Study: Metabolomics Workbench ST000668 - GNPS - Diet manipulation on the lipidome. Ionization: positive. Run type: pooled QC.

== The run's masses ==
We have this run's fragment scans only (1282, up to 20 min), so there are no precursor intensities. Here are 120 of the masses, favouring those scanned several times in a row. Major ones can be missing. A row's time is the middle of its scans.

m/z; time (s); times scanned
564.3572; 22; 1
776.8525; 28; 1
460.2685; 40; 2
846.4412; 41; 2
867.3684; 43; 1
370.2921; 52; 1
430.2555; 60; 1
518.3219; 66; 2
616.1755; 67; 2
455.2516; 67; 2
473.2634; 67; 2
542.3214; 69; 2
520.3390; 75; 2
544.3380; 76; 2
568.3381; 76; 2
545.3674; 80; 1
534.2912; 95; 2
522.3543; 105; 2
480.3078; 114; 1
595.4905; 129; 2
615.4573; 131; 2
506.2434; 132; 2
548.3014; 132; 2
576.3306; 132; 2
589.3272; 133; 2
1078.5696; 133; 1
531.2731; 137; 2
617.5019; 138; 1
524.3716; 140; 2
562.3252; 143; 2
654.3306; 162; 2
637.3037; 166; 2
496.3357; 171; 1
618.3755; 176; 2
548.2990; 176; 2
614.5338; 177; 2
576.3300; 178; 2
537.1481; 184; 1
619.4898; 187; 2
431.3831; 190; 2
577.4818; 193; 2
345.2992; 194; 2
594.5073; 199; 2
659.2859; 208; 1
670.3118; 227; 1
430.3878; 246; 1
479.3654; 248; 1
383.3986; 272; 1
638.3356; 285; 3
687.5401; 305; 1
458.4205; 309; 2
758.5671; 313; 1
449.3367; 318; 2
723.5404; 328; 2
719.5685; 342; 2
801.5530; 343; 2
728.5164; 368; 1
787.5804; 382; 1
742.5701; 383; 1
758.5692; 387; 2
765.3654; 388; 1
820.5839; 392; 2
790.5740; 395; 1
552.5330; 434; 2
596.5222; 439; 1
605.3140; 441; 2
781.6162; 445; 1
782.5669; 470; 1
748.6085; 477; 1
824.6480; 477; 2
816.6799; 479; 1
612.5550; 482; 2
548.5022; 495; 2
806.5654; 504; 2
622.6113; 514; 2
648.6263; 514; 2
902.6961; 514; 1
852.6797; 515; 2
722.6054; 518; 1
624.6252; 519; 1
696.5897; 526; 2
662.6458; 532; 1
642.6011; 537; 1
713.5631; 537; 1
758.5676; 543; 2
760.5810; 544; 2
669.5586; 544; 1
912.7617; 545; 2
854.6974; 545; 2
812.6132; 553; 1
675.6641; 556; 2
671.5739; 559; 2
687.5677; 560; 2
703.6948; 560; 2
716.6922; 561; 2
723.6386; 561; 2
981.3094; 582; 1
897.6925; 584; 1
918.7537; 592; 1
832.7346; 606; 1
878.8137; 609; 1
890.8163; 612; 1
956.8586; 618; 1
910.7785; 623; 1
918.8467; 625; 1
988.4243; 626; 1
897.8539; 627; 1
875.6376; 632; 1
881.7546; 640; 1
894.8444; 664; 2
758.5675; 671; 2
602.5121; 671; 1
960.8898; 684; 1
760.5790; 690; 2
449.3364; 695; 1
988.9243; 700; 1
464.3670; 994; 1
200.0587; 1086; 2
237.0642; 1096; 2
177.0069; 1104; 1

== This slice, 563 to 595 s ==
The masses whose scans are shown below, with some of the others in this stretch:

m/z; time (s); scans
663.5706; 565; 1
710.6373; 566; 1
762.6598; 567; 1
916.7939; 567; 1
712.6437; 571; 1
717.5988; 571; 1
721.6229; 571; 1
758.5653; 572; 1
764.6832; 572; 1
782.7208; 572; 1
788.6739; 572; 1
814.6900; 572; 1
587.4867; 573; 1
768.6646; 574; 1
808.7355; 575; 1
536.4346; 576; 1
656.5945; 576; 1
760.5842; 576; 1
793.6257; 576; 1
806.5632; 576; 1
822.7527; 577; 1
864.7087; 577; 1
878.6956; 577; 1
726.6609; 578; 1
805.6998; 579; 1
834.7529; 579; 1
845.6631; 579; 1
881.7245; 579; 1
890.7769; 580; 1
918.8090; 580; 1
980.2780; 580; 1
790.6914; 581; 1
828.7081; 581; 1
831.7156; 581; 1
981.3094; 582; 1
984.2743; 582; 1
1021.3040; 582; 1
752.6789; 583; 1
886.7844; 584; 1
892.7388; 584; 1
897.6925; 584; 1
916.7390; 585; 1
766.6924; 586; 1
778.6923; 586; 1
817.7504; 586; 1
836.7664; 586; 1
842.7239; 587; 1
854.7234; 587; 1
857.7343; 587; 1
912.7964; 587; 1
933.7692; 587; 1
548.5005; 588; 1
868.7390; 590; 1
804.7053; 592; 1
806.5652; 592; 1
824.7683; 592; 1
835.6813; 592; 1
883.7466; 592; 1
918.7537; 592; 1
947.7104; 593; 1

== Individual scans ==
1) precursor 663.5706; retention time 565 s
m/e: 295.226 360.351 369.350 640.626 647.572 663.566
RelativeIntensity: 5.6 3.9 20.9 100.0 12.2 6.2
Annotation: The ion is C45H75O3+. A better scan would help confirm this. Some main peaks are unassigned, so the spectrum may be mixed.

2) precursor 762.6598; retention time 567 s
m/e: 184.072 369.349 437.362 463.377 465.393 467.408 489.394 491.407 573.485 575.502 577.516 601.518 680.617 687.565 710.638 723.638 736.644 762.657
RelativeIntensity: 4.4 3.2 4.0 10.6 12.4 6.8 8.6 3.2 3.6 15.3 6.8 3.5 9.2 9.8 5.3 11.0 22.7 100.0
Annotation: The ion is C47H88NO6+. Estimated probability 0.97. Likely class: Glycerolipids.
Peaks: 762.657 C47H88NO6+ (precursor); 736.644 C45H86NO6+ (C2H2 lost); 680.617 C42H82NO5+ (C5H6O lost); 601.518 C39H69O4+; 577.516 C37H69O4+; 575.502 C37H67O4+; 573.485 C37H65O4+; 491.407 C31H55O4+; 489.394 C31H53O4+; 467.408 C29H55O4+; 465.393 C29H53O4+; 463.377 C29H51O4+; 437.362 C27H49O4+; 369.349 C27H45+

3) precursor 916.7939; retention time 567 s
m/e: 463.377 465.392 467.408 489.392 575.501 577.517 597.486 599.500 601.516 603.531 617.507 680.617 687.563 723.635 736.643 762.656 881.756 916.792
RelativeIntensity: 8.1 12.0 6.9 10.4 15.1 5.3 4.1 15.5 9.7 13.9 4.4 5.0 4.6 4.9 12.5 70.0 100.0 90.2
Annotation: Ion formula probably C57H106NO7+. Estimated probability 0.57. Likely class: Glycerolipids.
Peaks: 916.792 C57H106NO7+ (precursor); 881.756 C57H101O6+ (H2O + NH3 lost); 762.656 C47H88NO6+; 736.643 C45H86NO6+; 680.617 C42H82NO5+; 603.531 C39H71O4+; 601.516 C39H69O4+; 599.500 C39H67O4+; 577.517 C37H69O4+; 575.501 C37H67O4+; 489.392 C31H53O4+; 467.408 C29H55O4+; 465.392 C29H53O4+; 463.377 C29H51O4+

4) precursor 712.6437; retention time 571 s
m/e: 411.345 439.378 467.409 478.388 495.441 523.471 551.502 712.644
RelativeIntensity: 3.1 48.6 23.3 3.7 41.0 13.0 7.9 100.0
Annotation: Lipid: TG 40:0 (C43H82O6, [M+NH4]+). Sum composition; the individual chains are not resolved.
Peaks: 712.644 C43H86NO6+ (precursor); 551.502 C35H67O4+; 523.471 C33H63O4+; 495.441 C31H59O4+; 467.409 C29H55O4+; 439.378 C27H51O4+; 411.345 C25H47O4+

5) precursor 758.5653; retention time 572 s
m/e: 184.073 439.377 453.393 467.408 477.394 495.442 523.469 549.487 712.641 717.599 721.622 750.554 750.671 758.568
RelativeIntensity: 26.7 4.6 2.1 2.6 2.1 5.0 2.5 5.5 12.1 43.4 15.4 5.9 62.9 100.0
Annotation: Ion formula probably C42H81NO8P+. Some main peaks are unassigned, so the spectrum may be mixed.

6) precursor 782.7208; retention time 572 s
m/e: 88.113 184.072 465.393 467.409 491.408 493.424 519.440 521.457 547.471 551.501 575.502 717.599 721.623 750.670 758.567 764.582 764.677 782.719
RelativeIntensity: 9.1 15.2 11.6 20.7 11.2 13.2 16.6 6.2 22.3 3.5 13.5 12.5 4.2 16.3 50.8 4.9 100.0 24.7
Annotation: Level 3: TG 45:0 | C48H92O6 | [M+NH4]+. Only the total of carbons and double bonds is known.
Peaks: 782.719 C48H96NO6+ (precursor); 467.409 C29H55O4+; 88.113 C5H14N+

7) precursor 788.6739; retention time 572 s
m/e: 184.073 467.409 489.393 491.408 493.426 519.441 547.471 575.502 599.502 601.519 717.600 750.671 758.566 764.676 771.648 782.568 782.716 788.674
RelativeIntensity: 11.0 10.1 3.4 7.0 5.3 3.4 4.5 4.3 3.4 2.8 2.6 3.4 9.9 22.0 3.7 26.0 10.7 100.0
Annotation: Precursor ion composition C49H90NO6+; no structure assigned.
Peaks: 788.674 C49H90NO6+ (precursor); 771.648 C49H87O6+ (NH3 lost); 717.600 C45H81O6+ (C4H9N lost); 601.519 C39H69O4+; 599.502 C39H67O4+; 575.502 C37H67O4+; 547.471 C35H63O4+; 519.441 C33H59O4+; 493.426 C31H57O4+; 491.408 C31H55O4+; 489.393 C31H53O4+; 467.409 C29H55O4+

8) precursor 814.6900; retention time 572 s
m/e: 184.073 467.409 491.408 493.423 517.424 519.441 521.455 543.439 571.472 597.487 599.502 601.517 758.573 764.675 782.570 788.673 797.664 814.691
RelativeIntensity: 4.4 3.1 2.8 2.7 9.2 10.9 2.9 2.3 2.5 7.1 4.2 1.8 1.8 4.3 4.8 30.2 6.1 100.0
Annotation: The ion is C51H92NO6+. Estimated probability 0.97. Likely class: Glycerolipids.
Peaks: 814.691 C51H92NO6+ (precursor); 797.664 C51H89O6+ (NH3 lost); 788.673 C49H90NO6+ (C2H2 lost); 764.675 C47H90NO6+ (C4H2 lost); 601.517 C39H69O4+; 599.502 C39H67O4+; 597.487 C39H65O4+; 571.472 C37H63O4+; 543.439 C35H59O4+; 521.455 C33H61O4+; 519.441 C33H59O4+; 517.424 C33H57O4+; 493.423 C31H57O4+; 491.408 C31H55O4+; 467.409 C29H55O4+

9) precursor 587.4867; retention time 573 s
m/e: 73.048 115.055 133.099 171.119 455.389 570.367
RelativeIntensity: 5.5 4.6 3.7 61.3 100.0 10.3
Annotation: Candidate ion formulas, none certain: C38H67O2S+, score 0.27.

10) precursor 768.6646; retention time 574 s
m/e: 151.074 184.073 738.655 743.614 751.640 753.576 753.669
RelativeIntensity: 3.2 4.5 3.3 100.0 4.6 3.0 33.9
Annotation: Ion formula probably C53H86NO2+. A better scan would help confirm this. Some main peaks are unassigned, so the spectrum may be mixed.

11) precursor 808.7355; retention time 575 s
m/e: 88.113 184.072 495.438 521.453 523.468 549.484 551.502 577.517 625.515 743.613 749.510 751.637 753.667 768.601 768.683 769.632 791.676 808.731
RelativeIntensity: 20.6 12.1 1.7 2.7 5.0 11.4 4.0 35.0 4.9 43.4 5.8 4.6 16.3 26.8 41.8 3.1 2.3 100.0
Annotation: Ion formula probably C50H98NO6+.

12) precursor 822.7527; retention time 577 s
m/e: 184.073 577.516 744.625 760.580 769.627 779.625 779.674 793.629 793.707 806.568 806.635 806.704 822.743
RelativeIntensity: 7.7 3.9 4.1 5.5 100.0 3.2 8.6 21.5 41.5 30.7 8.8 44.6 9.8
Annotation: Ion formula probably C51H100NO6+. Some main peaks are unassigned, so the spectrum may be mixed.

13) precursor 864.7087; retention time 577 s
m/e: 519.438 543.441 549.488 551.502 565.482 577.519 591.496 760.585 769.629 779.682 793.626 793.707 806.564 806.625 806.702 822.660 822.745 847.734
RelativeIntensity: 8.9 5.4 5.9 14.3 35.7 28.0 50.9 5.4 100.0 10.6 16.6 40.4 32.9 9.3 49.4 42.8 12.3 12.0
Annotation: The ion is C55H94NO6+. Estimated probability 0.97. Likely class: Glycerolipids.
Peaks: 822.660 C52H88NO6+ (C3H6 lost); 806.702 C53H92NO4+ (C2H2O2 lost); 806.625 C51H84NO6+ (C4H10 lost); 793.707 C53H93O4+ (C2HNO2 lost); 793.626 C50H83NO6+•; 779.682 C51H89NO4+•; 769.629 C49H85O6+ (C6H9N lost); 591.496 C37H67O5+; 577.519 C37H69O4+; 565.482 C35H65O5+; 551.502 C35H67O4+; 549.488 C35H65O4+; 543.441 C35H59O4+; 519.438 C33H59O4+

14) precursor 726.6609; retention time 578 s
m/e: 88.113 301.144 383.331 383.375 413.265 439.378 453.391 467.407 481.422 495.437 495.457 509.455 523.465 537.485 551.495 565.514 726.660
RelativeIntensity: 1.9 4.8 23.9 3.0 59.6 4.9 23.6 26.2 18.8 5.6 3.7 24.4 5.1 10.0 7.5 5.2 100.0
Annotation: triacylglycerol; TG 41:0; C44H84O6; [M+NH4]+.
Peaks: 726.660 C44H88NO6+ (precursor); 565.514 C36H69O4+; 537.485 C34H65O4+; 509.455 C32H61O4+; 495.437 C31H59O4+; 481.422 C30H57O4+; 467.407 C29H55O4+; 453.391 C28H53O4+; 439.378 C27H51O4+; 383.331 C27H43O+

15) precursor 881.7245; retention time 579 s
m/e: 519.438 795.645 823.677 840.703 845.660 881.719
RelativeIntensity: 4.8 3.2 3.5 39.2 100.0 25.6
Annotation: Ion formula probably C55H97N2O6+. This ion alone may not settle the call. Some main peaks are unassigned, so the spectrum may be mixed.

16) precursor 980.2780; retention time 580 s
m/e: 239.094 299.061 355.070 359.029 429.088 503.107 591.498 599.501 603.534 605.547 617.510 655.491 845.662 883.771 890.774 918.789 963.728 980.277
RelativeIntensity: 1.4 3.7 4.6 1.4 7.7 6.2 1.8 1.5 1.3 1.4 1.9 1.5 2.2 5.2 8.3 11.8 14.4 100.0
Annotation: Likely siloxane background ion. A better scan would help confirm this. Estimated probability 0.93.

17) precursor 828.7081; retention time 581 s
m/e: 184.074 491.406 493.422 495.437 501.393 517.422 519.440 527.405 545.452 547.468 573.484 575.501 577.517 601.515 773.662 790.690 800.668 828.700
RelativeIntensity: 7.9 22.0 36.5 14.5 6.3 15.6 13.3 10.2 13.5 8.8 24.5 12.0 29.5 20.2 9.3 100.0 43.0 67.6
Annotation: Ion formula probably C52H94NO6+. A better scan would help confirm this. Estimated probability 0.75.
Peaks: 828.700 C52H94NO6+ (precursor); 790.690 C49H92NO6+ (C3H2 lost); 773.662 C49H89O6+ (C3H5N lost); 601.515 C39H69O4+; 577.517 C37H69O4+; 575.501 C37H67O4+; 573.484 C37H65O4+; 547.468 C35H63O4+; 545.452 C35H61O4+; 527.405 C34H55O4+; 519.440 C33H59O4+; 517.422 C33H57O4+; 501.393 C32H53O4+; 495.437 C31H59O4+; 493.422 C31H57O4+; 491.406 C31H55O4+

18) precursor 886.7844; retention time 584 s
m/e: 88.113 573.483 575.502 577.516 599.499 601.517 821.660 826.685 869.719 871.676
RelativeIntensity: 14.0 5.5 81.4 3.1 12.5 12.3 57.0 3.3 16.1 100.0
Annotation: The ion is C56H104NO6+.

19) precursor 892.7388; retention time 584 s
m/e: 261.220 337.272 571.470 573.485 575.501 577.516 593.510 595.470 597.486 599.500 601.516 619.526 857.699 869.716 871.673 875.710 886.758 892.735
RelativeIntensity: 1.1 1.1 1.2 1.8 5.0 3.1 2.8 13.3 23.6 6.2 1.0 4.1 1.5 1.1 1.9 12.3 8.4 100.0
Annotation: [M+NH4]+ of TG 54:8, C57H94O6 (rule-based lipid annotation). Only the total of carbons and double bonds is known.
Peaks: 892.735 C57H98NO6+ (precursor); 875.710 C57H95O6+ (NH3 lost); 857.699 C57H93O5+ (H2O + NH3 lost); 619.526 C39H71O5+; 601.516 C39H69O4+; 599.500 C39H67O4+; 597.486 C39H65O4+; 595.470 C39H63O4+; 593.510 C37H69O5+; 577.516 C37H69O4+; 575.501 C37H67O4+; 573.485 C37H65O4+; 571.470 C37H63O4+; 337.272 C21H37O3+; 261.220 C18H29O+

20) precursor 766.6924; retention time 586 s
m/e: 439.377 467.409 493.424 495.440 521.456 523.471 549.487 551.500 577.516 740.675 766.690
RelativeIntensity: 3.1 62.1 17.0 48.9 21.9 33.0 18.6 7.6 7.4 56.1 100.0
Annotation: Ion formula probably C47H92NO6+. A better scan would help confirm this. Estimated probability 0.82.
Peaks: 766.690 C47H92NO6+ (precursor); 740.675 C45H90NO6+ (C2H2 lost); 577.516 C37H69O4+; 551.500 C35H67O4+; 549.487 C35H65O4+; 523.471 C33H63O4+; 521.456 C33H61O4+; 495.440 C31H59O4+; 493.424 C31H57O4+; 467.409 C29H55O4+; 439.377 C27H51O4+

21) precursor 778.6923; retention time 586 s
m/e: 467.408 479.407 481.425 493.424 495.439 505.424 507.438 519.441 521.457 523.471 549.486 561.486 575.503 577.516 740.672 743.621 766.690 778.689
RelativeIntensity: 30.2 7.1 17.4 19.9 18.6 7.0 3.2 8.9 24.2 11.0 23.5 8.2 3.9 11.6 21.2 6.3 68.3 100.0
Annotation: The ion is C48H92NO6+. Estimated probability 0.94. Likely class: Glycerolipids.
Peaks: 778.689 C48H92NO6+ (precursor); 740.672 C45H90NO6+ (C3H2 lost); 577.516 C37H69O4+; 575.503 C37H67O4+; 561.486 C36H65O4+; 549.486 C35H65O4+; 523.471 C33H63O4+; 521.457 C33H61O4+; 519.441 C33H59O4+; 507.438 C32H59O4+; 505.424 C32H57O4+; 495.439 C31H59O4+; 493.424 C31H57O4+; 481.425 C30H57O4+; 479.407 C30H55O4+; 467.408 C29H55O4+

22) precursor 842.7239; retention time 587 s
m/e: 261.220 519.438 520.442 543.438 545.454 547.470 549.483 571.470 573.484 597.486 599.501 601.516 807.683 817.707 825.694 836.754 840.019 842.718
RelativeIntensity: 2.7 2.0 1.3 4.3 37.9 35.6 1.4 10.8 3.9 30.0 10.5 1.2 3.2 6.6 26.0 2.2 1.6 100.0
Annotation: triacylglycerol; TG 50:5; C53H92O6; [M+NH4]+. Sum composition; the individual chains are not resolved.
Peaks: 842.718 C53H96NO6+ (precursor); 825.694 C53H93O6+ (NH3 lost); 807.683 C53H91O5+ (H2O + NH3 lost); 599.501 C39H67O4+; 597.486 C39H65O4+; 573.484 C37H65O4+; 571.470 C37H63O4+; 547.470 C35H63O4+; 545.454 C35H61O4+; 543.438 C35H59O4+; 519.438 C33H59O4+; 261.220 C18H29O+

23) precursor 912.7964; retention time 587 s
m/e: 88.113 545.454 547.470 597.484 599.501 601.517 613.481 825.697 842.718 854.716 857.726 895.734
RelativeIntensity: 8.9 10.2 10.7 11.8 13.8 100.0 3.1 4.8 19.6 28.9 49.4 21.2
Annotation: Ion formula probably C58H106NO6+. Estimated probability 0.83.
Peaks: 854.716 C54H96NO6+ (C4H10 lost); 842.718 C53H96NO6+ (C5H10 lost); 825.697 C53H93O6+ (C5H13N lost); 601.517 C39H69O4+; 599.501 C39H67O4+; 597.484 C39H65O4+; 547.470 C35H63O4+; 545.454 C35H61O4+

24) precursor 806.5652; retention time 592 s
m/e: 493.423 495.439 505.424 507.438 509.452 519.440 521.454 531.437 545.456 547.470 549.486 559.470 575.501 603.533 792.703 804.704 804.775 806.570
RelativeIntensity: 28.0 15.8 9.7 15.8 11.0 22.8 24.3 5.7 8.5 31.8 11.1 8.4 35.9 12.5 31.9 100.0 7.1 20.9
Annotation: Ion formula probably C46H81NO8P+. Estimated probability 0.88. Likely class: Glycerophospholipids. A better scan would help confirm this.
Peaks: 806.570 C46H81NO8P+ (precursor); 603.533 C39H71O4+; 575.501 C37H67O4+; 559.470 C36H63O4+; 549.486 C35H65O4+; 547.470 C35H63O4+; 545.456 C35H61O4+; 531.437 C34H59O4+; 521.454 C33H61O4+; 519.440 C33H59O4+; 509.452 C32H61O4+; 507.438 C32H59O4+; 505.424 C32H57O4+; 495.439 C31H59O4+; 493.423 C31H57O4+

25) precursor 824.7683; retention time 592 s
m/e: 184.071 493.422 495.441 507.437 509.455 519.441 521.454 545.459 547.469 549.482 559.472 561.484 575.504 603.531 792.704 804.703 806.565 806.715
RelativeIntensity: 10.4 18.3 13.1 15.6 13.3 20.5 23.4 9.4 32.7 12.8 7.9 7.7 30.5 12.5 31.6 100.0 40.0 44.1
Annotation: Ion formula probably C51H102NO6+. Some main peaks are unassigned, so the spectrum may be mixed.

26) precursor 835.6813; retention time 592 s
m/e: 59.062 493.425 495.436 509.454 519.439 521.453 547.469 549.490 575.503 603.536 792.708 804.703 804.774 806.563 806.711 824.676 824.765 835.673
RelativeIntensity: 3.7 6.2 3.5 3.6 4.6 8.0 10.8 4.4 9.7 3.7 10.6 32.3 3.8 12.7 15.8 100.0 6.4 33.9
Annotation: Ion formula probably C52H92NaO6+. This ion alone may not settle the call. Some main peaks are unassigned, so the spectrum may be mixed.

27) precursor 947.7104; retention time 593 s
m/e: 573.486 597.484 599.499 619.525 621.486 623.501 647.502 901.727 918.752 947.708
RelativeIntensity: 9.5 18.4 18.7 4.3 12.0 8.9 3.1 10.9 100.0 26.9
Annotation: Ion formula probably C61H96NaO6+. A better scan would help confirm this. Some main peaks are unassigned, so the spectrum may be mixed.

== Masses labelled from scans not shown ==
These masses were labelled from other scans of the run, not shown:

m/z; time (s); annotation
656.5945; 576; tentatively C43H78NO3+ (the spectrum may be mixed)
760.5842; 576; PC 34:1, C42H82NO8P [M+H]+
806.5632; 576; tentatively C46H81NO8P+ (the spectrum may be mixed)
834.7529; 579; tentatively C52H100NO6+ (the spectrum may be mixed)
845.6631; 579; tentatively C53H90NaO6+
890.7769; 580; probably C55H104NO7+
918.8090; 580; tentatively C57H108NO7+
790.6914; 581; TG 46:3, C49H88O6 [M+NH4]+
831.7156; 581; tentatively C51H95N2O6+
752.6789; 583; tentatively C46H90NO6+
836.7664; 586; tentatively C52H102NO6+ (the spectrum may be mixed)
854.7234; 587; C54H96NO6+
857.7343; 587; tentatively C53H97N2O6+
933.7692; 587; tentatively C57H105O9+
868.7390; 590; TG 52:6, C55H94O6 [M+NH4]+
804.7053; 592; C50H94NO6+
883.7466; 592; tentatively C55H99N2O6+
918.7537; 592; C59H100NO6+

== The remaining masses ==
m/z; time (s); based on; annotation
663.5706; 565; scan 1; probably C45H75O3+ (the spectrum may be mixed)
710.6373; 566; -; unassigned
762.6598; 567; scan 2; C47H88NO6+
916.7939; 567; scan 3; tentatively C57H106NO7+
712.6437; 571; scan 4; TG 40:0, C43H82O6 [M+NH4]+
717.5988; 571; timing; probably [M+Na]+ of the molecule that gives 712.6437 (TG 40:0)
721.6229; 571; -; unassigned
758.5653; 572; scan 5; tentatively C42H81NO8P+ (the spectrum may be mixed)
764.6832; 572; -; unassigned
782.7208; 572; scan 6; TG 45:0, C48H92O6 [M+NH4]+
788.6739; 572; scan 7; C49H90NO6+
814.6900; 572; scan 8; C51H92NO6+
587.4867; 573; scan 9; unassigned
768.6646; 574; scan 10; tentatively C53H86NO2+ (the spectrum may be mixed)
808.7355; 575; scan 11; tentatively C50H98NO6+
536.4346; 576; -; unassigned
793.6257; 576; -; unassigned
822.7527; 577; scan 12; tentatively C51H100NO6+ (the spectrum may be mixed)
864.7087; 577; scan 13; C55H94NO6+
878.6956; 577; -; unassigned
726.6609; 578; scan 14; TG 41:0, C44H84O6 [M+NH4]+
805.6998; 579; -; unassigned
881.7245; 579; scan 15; tentatively C55H97N2O6+ (the spectrum may be mixed)
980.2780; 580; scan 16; probably a siloxane background ion
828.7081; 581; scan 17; tentatively C52H94NO6+
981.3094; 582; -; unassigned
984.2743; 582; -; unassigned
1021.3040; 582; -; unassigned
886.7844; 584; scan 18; probably C56H104NO6+
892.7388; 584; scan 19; TG 54:8, C57H94O6 [M+NH4]+
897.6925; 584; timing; probably [M+Na]+ of the molecule that gives 892.7388 (TG 54:8)
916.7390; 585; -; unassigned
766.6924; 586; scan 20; tentatively C47H92NO6+
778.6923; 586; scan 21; C48H92NO6+
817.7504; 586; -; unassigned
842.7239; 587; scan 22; TG 50:5, C53H92O6 [M+NH4]+
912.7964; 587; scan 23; tentatively C58H106NO6+
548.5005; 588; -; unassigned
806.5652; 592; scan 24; tentatively C46H81NO8P+
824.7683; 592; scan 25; tentatively C51H102NO6+ (the spectrum may be mixed)
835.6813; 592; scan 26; tentatively C52H92NaO6+ (the spectrum may be mixed)
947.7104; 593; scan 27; tentatively C61H96NaO6+ (the spectrum may be mixed)

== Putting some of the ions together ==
- At 571 s, 2 masses probably come from one molecule, TG 40:0 (C43H82O6): 712.6437 [M+NH4]+ and 717.5988 [M+Na]+.
- At 584 s, 2 masses probably come from one molecule, TG 54:8 (C57H94O6): 892.7388 [M+NH4]+ and 897.6925 [M+Na]+.